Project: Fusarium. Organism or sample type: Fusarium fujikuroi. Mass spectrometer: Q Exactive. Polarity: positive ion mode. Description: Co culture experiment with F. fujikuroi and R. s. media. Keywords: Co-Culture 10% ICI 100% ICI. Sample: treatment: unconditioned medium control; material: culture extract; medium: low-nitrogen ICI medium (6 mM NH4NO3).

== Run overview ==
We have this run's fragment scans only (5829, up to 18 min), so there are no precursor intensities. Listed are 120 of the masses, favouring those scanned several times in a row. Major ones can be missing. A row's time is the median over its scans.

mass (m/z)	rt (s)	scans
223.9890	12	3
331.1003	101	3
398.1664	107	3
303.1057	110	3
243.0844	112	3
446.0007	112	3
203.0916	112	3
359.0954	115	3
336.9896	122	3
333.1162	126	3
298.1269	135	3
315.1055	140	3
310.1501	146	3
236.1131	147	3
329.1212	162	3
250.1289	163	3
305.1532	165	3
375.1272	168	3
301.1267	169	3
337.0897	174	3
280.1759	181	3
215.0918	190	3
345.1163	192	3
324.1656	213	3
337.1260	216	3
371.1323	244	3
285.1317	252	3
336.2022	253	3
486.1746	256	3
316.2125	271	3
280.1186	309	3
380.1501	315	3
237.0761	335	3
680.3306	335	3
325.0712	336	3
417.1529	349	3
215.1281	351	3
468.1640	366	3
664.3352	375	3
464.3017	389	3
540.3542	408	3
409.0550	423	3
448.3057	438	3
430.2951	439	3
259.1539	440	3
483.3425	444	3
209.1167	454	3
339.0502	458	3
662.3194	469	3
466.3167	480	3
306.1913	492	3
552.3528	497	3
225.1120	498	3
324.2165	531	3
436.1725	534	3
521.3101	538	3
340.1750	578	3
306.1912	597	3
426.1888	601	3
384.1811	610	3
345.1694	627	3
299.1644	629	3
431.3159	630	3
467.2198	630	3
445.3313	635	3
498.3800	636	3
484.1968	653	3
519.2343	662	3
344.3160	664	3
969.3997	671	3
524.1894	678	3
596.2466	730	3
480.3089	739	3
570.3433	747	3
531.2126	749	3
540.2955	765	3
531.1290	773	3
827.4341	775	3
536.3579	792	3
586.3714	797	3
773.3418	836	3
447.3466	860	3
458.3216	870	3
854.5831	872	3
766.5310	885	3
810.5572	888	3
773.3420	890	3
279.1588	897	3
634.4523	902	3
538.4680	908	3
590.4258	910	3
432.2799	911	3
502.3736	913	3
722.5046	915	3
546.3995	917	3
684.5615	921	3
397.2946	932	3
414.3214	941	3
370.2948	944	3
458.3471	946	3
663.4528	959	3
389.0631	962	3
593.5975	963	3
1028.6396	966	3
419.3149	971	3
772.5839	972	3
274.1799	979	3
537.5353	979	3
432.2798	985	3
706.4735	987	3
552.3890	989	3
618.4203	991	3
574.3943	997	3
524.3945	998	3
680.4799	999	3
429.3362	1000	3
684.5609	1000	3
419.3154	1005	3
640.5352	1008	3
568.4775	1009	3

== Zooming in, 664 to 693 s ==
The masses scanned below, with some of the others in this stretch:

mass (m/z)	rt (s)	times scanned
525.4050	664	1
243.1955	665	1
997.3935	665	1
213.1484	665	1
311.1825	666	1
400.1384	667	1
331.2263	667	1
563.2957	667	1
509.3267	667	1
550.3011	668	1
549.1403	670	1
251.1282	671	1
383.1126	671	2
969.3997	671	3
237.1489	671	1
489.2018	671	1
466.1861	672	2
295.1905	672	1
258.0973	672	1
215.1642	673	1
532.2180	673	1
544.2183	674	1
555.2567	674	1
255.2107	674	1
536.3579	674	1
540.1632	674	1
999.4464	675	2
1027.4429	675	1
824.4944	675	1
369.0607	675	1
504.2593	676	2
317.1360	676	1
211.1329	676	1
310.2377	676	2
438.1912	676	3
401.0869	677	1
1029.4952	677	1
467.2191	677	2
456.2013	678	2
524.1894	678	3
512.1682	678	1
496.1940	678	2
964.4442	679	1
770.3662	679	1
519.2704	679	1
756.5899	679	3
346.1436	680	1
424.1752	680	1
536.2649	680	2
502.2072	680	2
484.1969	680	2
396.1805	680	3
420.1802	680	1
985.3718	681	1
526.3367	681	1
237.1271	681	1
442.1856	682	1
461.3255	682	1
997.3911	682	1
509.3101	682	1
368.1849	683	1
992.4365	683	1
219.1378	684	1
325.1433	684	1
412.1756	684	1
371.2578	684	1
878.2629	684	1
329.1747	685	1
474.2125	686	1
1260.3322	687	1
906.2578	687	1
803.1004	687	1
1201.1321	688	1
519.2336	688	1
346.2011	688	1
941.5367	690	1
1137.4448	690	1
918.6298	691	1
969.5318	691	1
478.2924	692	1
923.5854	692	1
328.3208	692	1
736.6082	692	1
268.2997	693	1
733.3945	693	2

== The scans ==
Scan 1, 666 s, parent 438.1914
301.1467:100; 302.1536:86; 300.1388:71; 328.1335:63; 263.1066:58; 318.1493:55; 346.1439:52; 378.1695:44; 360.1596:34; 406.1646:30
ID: C25H28NO6+; most likely C25H27NO6 as [M+H]+. No structure assigned.
Annotated peaks:
- 406.1646: C24H24NO5+ (loss of CH4O)
- 378.1695: C23H24NO4+ (loss of C2H4O2)
- 360.1596: C23H22NO3+ (loss of C2H6O3)
- 346.1439: C22H20NO3+ (loss of C3H8O3)
- 328.1335: C22H18NO2+
- 318.1493: C21H20NO2+ (loss of C4H8O4)
- 302.1536: C21H20NO+ (loss of C4H8O5)
- 301.1467: C21H19NO+•
- 300.1388: C21H18NO+ (loss of C4H10O5)
- 263.1066: C18H15O2+ (loss of C7H13NO4)

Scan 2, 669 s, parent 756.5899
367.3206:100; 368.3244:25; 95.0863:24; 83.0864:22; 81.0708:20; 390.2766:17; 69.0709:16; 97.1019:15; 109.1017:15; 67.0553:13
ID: C43H83NO7P+; most likely C43H82NO7P as [M+H]+. No structure assigned.
Annotated peaks:
- 390.2766: C20H41NO4P+
- 367.3206: C23H43O3+
- 109.1017: C8H13+
- 97.1019: C7H13+
- 95.0863: C7H11+
- 83.0864: C6H11+
- 81.0708: C6H9+
- 69.0709: C5H9+
- 67.0553: C5H7+

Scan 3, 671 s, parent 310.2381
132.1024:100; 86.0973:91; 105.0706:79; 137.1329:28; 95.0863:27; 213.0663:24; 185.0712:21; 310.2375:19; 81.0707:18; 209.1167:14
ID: C18H32NO3+; most likely C18H31NO3 as [M+H]+. No structure assigned.
Annotated peaks:
- 310.2375: precursor
- 137.1329: C10H17+ (loss of C8H15NO3)
- 132.1024: C6H14NO2+ (loss of C12H18O)
- 105.0706: C8H9+
- 95.0863: C7H11+
- 86.0973: C5H12N+
- 81.0707: C6H9+

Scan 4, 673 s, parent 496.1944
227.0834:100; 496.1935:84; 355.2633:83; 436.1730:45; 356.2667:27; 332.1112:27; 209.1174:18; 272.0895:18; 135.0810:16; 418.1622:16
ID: C25H31NNaO8+; most likely C25H31NO8 as [M+Na]+. No structure assigned.
Annotated peaks:
- 496.1935: precursor
- 436.1730: C23H27NNaO6+ (loss of C2H4O2)
- 418.1622: C23H25NNaO5+ (loss of C2H6O3)
- 332.1112: C15H19NNaO6+ (loss of C10H12O2)
- 272.0895: C13H15NNaO4+
- 209.1174: C12H17O3+
- 135.0810: C9H11O+

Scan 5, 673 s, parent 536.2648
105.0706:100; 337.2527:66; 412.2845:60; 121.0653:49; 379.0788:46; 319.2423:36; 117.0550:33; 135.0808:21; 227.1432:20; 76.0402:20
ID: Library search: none. Candidate ion formulas, none certain: C26H43NNaO7S+ 0.24. Low-mass fragments fit 135.0808 C9H11O+, 121.0653 C8H9O+, 117.0550 C5H9O3+, 105.0706 C8H9+, 76.0402 C2H6NO2+.

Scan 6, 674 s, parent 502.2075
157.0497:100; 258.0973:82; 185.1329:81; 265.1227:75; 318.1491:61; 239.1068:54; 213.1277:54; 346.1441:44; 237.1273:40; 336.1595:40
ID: C26H32NO9+; most likely C26H31NO9 as [M+H]+. No structure assigned.
Annotated peaks:
- 336.1595: C21H22NO3+ (loss of C5H10O6)
- 318.1491: C21H20NO2+ (loss of C5H12O7)
- 265.1227: C18H17O2+
- 258.0973: C11H16NO6+
- 239.1068: C16H15O2+
- 237.1273: C17H17O+
- 213.1277: C15H17O+
- 185.1329: C14H17+
- 157.0497: C7H9O4+

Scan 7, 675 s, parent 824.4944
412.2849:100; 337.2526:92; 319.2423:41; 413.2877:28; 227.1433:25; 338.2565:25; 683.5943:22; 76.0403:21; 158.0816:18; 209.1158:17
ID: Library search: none. No confident formula. Low-mass fragments fit 158.0816 C7H12NO3+, 76.0403 C2H6NO2+.

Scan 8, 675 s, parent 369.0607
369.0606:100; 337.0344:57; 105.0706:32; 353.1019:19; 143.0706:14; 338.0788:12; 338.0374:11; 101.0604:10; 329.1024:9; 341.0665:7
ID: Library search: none. No confident formula. Mass differences fit CO to 341.0665. Low-mass fragments fit 105.0706 C8H9+, 101.0604 C5H9O2+.

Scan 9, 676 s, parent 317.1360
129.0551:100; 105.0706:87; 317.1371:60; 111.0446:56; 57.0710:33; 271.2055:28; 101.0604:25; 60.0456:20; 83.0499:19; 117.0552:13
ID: C16H22NaO5+; most likely C16H22O5 as [M+Na]+. No structure assigned. This ion alone may not settle the call.
Annotated peaks:
- 317.1371: precursor
- 129.0551: C6H9O3+ (loss of C10H13NaO2)
- 117.0552: C5H9O3+
- 111.0446: C6H7O2+
- 105.0706: C8H9+
- 101.0604: C5H9O2+
- 83.0499: C5H7O+
- 57.0710: C4H9+

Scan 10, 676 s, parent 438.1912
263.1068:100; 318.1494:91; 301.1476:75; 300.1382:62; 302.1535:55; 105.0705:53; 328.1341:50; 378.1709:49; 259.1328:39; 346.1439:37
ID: C25H28NO6+; most likely C25H27NO6 as [M+H]+. No structure assigned.
Annotated peaks:
- 378.1709: C23H24NO4+ (loss of C2H4O2)
- 346.1439: C22H20NO3+ (loss of C3H8O3)
- 328.1341: C22H18NO2+
- 318.1494: C21H20NO2+ (loss of C4H8O4)
- 302.1535: C21H20NO+ (loss of C4H8O5)
- 301.1476: C21H19NO+•
- 300.1382: C21H18NO+ (loss of C4H10O5)
- 263.1068: C18H15O2+ (loss of C7H13NO4)
- 259.1328: C16H19O3+ (loss of C9H9NO3)
- 105.0705: C8H9+

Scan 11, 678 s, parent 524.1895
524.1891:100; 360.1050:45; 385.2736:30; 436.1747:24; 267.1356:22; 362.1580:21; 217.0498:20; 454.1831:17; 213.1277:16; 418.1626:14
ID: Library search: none. No confident formula.

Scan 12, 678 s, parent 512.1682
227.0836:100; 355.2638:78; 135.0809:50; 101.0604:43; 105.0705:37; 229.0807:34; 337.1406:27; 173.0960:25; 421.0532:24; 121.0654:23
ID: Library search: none. No confident formula. Low-mass fragments fit 135.0809 C9H11O+, 121.0654 C8H9O+, 105.0705 C8H9+, 101.0604 C5H9O2+.

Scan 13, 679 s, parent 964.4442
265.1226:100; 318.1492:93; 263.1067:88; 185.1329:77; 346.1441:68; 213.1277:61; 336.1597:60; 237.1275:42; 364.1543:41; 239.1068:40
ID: C50H66N3O16+; most likely C25H31NO8 as [2M+NH4]+. No structure assigned. This ion alone may not settle the call.
Annotated peaks:
- 364.1543: C22H22NO4+
- 346.1441: C22H20NO3+
- 336.1597: C21H22NO3+
- 318.1492: C21H20NO2+
- 265.1226: C18H17O2+
- 263.1067: C18H15O2+
- 239.1068: C16H15O2+
- 237.1275: C17H17O+
- 213.1277: C15H17O+
- 185.1329: C14H17+

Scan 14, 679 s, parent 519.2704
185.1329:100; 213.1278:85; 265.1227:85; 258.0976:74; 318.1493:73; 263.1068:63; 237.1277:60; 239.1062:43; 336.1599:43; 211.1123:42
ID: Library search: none. No confident formula.

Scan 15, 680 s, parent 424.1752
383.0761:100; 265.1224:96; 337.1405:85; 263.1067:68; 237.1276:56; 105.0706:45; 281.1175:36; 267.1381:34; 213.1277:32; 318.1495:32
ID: Tentative composition C24H26NO6+. This ion alone may not settle the call.
Annotated peaks:
- 318.1495: C21H20NO2+ (loss of C3H6O4)
- 281.1175: C18H17O3+ (loss of C6H9NO3)
- 267.1381: C18H19O2+ (loss of C6H7NO4)
- 265.1224: C18H17O2+ (loss of C6H9NO4)
- 263.1067: C18H15O2+ (loss of C6H11NO4)
- 237.1276: C17H17O+ (loss of C7H9NO5)
- 213.1277: C15H17O+
- 105.0706: C8H9+

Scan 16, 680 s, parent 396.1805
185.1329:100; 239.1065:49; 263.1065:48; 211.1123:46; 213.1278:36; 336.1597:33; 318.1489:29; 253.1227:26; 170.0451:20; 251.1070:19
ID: C23H26NO5+; most likely C23H25NO5 as [M+H]+. No structure assigned.
Annotated peaks:
- 336.1597: C21H22NO3+ (loss of C2H4O2)
- 318.1489: C21H20NO2+ (loss of C2H6O3)
- 263.1065: C18H15O2+ (loss of C5H11NO3)
- 253.1227: C17H17O2+ (loss of C6H9NO3)
- 251.1070: C17H15O2+ (loss of C6H11NO3)
- 239.1065: C16H15O2+ (loss of C7H11NO3)
- 213.1278: C15H17O+ (loss of C8H9NO4)
- 211.1123: C15H15O+ (loss of C8H11NO4)
- 185.1329: C14H17+
- 170.0451: C7H8NO4+

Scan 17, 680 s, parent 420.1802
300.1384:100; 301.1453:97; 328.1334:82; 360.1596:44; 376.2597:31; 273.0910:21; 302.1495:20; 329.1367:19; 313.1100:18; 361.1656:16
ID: C25H26NO5+; most likely C25H25NO5 as [M+H]+. No structure assigned.
Annotated peaks:
- 360.1596: C23H22NO3+ (loss of C2H4O2)
- 328.1334: C22H18NO2+ (loss of C3H8O3)
- 313.1100: C21H15NO2+•
- 301.1453: C18H21O4+ (loss of C7H5NO)
- 300.1384: C21H18NO+ (loss of C4H8O4)
- 273.0910: C19H13O2+ (loss of C6H13NO3)

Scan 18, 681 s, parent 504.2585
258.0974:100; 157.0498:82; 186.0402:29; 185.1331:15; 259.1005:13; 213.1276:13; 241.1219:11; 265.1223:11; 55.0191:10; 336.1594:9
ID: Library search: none. No confident formula.

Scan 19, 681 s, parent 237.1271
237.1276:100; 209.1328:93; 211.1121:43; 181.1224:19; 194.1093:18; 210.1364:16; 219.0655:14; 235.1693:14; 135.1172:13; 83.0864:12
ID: Tentative composition C17H17O+.
Annotated peaks:
- 237.1276: precursor
- 211.1121: C15H15O+ (loss of C2H2)
- 209.1328: C16H17+ (loss of CO)
- 194.1093: C15H14+•
- 83.0864: C6H11+ (loss of C11H6O)

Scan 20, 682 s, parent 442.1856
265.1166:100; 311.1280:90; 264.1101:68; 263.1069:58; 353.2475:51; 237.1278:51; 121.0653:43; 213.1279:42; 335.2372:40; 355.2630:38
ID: C24H28NO7+; most likely C24H27NO7 as [M+H]+. No structure assigned.
Candidates for C24H27NO7 [M+H]+, with the chance of each:
- Platensimycin, CC12CC34C=CC(=O)C(C)(CCC(=O)Nc5c(O)ccc(C(=O)O)c5O)C3C(CC1C4)O2, p=15%
- Platencin A1, C=C1CC23C=CC(=O)C(C)(CCC(=O)Nc4c(O)ccc(C(=O)O)c4O)C2CC1CC3O, p=5%
- not listed, p=80%
Annotated peaks:
- 311.1280: C19H19O4+ (loss of C5H9NO3)
- 263.1069: C18H15O2+ (loss of C6H13NO5)
- 237.1278: C17H17O+
- 213.1279: C15H17O+
- 121.0653: C8H9O+

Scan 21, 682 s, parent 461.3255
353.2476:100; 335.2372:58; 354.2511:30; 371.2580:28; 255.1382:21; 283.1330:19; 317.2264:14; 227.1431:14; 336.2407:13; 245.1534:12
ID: The ion is C28H45O5+. Some main peaks are unassigned, so the spectrum may be mixed.

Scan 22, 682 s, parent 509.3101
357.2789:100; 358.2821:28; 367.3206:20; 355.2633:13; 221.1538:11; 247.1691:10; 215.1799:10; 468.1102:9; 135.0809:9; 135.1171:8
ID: C28H45O8+; most likely C28H44O8 as [M+H]+. No structure assigned.
Annotated peaks:
- 357.2789: C24H37O2+ (loss of C4H8O6)
- 355.2633: C24H35O2+ (loss of C4H10O6)
- 247.1691: C16H23O2+
- 221.1538: C14H21O2+
- 215.1799: C16H23+
- 135.1171: C10H15+
- 135.0809: C9H11O+

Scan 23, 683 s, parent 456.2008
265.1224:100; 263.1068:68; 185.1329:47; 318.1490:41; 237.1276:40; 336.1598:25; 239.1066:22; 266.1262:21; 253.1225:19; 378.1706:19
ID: C25H30NO7+; most likely C25H29NO7 as [M+H]+. No structure assigned.
Annotated peaks:
- 378.1706: C23H24NO4+ (loss of C2H6O3)
- 336.1598: C21H22NO3+ (loss of C4H8O4)
- 318.1490: C21H20NO2+ (loss of C4H10O5)
- 265.1224: C18H17O2+ (loss of C7H13NO5)
- 263.1068: C18H15O2+ (loss of C7H15NO5)
- 253.1225: C17H17O2+
- 239.1066: C16H15O2+
- 237.1276: C17H17O+
- 185.1329: C14H17+

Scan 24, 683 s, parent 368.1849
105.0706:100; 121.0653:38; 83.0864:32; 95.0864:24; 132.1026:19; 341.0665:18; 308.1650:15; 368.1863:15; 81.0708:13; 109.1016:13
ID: Tentative composition C22H26NO4+.
Annotated peaks:
- 368.1863: precursor
- 308.1650: C20H22NO2+ (loss of C2H4O2)
- 132.1026: C6H14NO2+
- 121.0653: C8H9O+
- 109.1016: C8H13+
- 105.0706: C8H9+
- 95.0864: C7H11+
- 83.0864: C6H11+
- 81.0708: C6H9+

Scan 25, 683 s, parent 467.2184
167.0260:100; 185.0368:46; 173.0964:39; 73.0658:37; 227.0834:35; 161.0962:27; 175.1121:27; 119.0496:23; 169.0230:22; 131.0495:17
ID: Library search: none. No confident formula. Low-mass fragments fit 73.0658 C4H9O+.

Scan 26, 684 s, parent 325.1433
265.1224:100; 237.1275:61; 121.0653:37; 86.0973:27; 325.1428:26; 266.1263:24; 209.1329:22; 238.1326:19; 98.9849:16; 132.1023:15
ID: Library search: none. No confident formula. Mass differences fit C2H4O2 to 265.1224. Low-mass fragments fit 132.1023 C6H14NO2+, 121.0653 C8H9O+, 86.0973 C5H12N+. Often a marker: 86.0973 (leucine or isoleucine immonium); isomers are possible.

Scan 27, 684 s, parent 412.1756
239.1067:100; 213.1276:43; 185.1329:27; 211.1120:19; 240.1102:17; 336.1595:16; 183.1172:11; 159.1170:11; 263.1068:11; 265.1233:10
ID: C23H26NO6+; most likely C23H25NO6 as [M+H]+. No structure assigned.
Annotated peaks:
- 336.1595: C21H22NO3+ (loss of C2H4O3)
- 265.1233: C18H17O2+ (loss of C5H9NO4)
- 263.1068: C18H15O2+ (loss of C5H11NO4)
- 239.1067: C16H15O2+ (loss of C7H11NO4)
- 213.1276: C15H17O+ (loss of C8H9NO5)
- 211.1120: C15H15O+
- 185.1329: C14H17+
- 183.1172: C14H15+
- 159.1170: C12H15+

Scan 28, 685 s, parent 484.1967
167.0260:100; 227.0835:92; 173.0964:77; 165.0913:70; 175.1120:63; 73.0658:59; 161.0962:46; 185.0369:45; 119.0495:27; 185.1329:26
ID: C26H30NO8+; most likely C26H29NO8 as [M+H]+. No structure assigned. A better scan would help confirm this.
Annotated peaks:
- 185.1329: C14H17+
- 175.1120: C12H15O+
- 173.0964: C12H13O+
- 165.0913: C10H13O2+
- 161.0962: C11H13O+
- 119.0495: C8H7O+
- 73.0658: C4H9O+

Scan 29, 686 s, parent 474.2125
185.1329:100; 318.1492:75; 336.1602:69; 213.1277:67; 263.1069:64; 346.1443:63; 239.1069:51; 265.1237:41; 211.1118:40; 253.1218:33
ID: Reads as calcium adduct ion (CaC16H39N4O7Cl+).

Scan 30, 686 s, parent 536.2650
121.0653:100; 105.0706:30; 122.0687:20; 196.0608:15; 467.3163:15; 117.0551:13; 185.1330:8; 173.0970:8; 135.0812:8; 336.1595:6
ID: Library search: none. No confident formula. Low-mass fragments fit 135.0812 C9H11O+, 121.0653 C8H9O+, 117.0551 C5H9O3+, 105.0706 C8H9+.

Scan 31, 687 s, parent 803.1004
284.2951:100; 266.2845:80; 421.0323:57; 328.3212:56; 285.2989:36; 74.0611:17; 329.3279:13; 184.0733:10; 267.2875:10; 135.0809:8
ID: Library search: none. No confident formula. Low-mass fragments fit 135.0809 C9H11O+, 74.0611 C3H8NO+.

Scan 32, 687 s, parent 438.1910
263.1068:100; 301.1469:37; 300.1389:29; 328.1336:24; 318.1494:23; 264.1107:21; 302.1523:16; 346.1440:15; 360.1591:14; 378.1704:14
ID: C25H28NO6+; most likely C25H27NO6 as [M+H]+. No structure assigned.
Annotated peaks:
- 378.1704: C23H24NO4+ (loss of C2H4O2)
- 360.1591: C23H22NO3+ (loss of C2H6O3)
- 346.1440: C22H20NO3+ (loss of C3H8O3)
- 328.1336: C22H18NO2+
- 318.1494: C21H20NO2+ (loss of C4H8O4)
- 301.1469: C21H19NO+•
- 300.1389: C21H18NO+ (loss of C4H10O5)
- 263.1068: C18H15O2+ (loss of C7H13NO4)

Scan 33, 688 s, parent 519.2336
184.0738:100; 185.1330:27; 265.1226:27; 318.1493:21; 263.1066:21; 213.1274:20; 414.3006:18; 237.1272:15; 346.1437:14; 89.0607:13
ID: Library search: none. Candidate ion formulas, none certain: C26H35N2O9+ 0.25; C29H36NaO7+ 0.08. Low-mass fragments fit 89.0607 C4H9O2+.

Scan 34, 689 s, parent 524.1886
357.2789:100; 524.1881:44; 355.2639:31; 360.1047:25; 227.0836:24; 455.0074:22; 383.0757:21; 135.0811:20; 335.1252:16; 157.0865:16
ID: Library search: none. No confident formula. Low-mass fragments fit 157.0865 C8H13O3+, 135.0811 C9H11O+.

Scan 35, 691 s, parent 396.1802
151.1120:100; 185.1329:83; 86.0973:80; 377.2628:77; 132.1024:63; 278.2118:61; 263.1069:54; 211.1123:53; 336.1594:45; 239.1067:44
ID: Tentative composition C23H26NO5+.
Annotated peaks:
- 336.1594: C21H22NO3+ (loss of C2H4O2)
- 263.1069: C18H15O2+ (loss of C5H11NO3)
- 239.1067: C16H15O2+ (loss of C7H11NO3)
- 211.1123: C15H15O+ (loss of C8H11NO4)
- 185.1329: C14H17+
- 151.1120: C10H15O+
- 132.1024: C6H14NO2+
- 86.0973: C5H12N+

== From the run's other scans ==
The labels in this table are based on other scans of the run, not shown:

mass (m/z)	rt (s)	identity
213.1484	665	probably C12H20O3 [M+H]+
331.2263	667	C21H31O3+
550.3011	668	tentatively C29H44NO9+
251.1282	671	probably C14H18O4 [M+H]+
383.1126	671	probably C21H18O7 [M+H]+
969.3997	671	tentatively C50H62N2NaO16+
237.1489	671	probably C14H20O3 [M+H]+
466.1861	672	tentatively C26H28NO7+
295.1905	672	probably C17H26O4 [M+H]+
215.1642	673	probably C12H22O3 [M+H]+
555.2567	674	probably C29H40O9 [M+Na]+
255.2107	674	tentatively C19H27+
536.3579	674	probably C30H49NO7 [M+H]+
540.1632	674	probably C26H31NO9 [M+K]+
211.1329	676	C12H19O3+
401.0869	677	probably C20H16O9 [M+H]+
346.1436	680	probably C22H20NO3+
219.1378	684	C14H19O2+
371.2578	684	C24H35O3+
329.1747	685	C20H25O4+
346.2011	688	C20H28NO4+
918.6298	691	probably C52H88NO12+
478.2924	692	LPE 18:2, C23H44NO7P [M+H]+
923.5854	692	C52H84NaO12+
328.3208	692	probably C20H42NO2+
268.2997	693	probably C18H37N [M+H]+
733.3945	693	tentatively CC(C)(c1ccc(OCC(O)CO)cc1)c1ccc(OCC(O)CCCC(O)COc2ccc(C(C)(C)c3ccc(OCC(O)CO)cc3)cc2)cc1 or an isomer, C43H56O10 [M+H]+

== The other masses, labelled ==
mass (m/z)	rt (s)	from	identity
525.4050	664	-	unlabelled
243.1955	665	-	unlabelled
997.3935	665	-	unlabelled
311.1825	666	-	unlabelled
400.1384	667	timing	probably [M+NH4]+ of the molecule that gives 383.1126 (C21H18O7)
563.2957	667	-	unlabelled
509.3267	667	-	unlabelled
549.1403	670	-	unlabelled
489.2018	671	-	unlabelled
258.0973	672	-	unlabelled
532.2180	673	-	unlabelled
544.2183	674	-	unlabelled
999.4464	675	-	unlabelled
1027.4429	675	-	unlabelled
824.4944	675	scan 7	unlabelled
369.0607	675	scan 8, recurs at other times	unlabelled (perhaps background, or a peak's tail)
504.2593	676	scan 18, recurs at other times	unlabelled (perhaps background, or a peak's tail)
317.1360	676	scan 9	probably C16H22O5 [M+Na]+
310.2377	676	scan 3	probably C18H31NO3 [M+H]+
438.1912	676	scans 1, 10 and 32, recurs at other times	probably C25H27NO6 [M+H]+ (perhaps background, or a peak's tail)
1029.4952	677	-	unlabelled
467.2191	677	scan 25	unlabelled
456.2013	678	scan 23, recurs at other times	probably C25H29NO7 [M+H]+ (perhaps background, or a peak's tail)
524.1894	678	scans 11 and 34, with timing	probably [M+Na]+ of the molecule that gives 540.1632 (C26H31NO9)
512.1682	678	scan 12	unlabelled
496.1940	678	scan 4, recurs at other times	probably C25H31NO8 [M+Na]+ (perhaps background, or a peak's tail)
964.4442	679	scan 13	probably C25H31NO8 [2M+NH4]+
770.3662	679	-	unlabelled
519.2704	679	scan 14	unlabelled
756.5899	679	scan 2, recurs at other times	probably C43H82NO7P [M+H]+ (perhaps background, or a peak's tail)
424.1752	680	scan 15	tentatively C24H26NO6+
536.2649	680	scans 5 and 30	unlabelled
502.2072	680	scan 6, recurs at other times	probably C26H31NO9 [M+H]+ (perhaps background, or a peak's tail)
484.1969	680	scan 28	probably C26H29NO8 [M+H]+
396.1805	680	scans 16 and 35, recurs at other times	probably C23H25NO5 [M+H]+ (perhaps background, or a peak's tail)
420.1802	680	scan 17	probably C25H25NO5 [M+H]+
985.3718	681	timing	probably [2M+K]+ of the molecule that gives 964.4442 (C25H31NO8)
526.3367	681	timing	probably [M+NH4]+ of the molecule that gives 509.3101 (C28H44O8)
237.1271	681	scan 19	tentatively C17H17O+
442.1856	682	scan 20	probably C24H27NO7 [M+H]+
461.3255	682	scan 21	probably C28H45O5+ (the spectrum may be mixed)
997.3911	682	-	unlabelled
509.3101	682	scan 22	probably C28H44O8 [M+H]+
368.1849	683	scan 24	tentatively C22H26NO4+
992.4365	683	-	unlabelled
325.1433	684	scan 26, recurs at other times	unlabelled (perhaps background, or a peak's tail)
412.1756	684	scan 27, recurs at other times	probably C23H25NO6 [M+H]+ (perhaps background, or a peak's tail)
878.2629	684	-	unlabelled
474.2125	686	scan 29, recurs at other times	probably a calcium adduct ion (perhaps background, or a peak's tail)
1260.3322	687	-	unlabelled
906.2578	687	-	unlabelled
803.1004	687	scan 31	unlabelled
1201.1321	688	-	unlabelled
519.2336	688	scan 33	unlabelled
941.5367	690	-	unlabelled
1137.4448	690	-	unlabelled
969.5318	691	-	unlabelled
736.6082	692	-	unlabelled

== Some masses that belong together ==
- At 671 s, 2 masses probably come from one molecule, C21H18O7: 383.1126 [M+H]+ and 400.1384 [M+NH4]+.
- At 674 s, 2 masses probably come from one molecule, C26H31NO9: 540.1632 [M+K]+ and 524.1894 [M+Na]+.
- At 679 s, 2 masses probably come from one molecule, C25H31NO8: 964.4442 [2M+NH4]+ and 985.3718 [2M+K]+.
- At 682 s, 2 masses probably come from one molecule, C28H44O8: 509.3101 [M+H]+ and 526.3367 [M+NH4]+.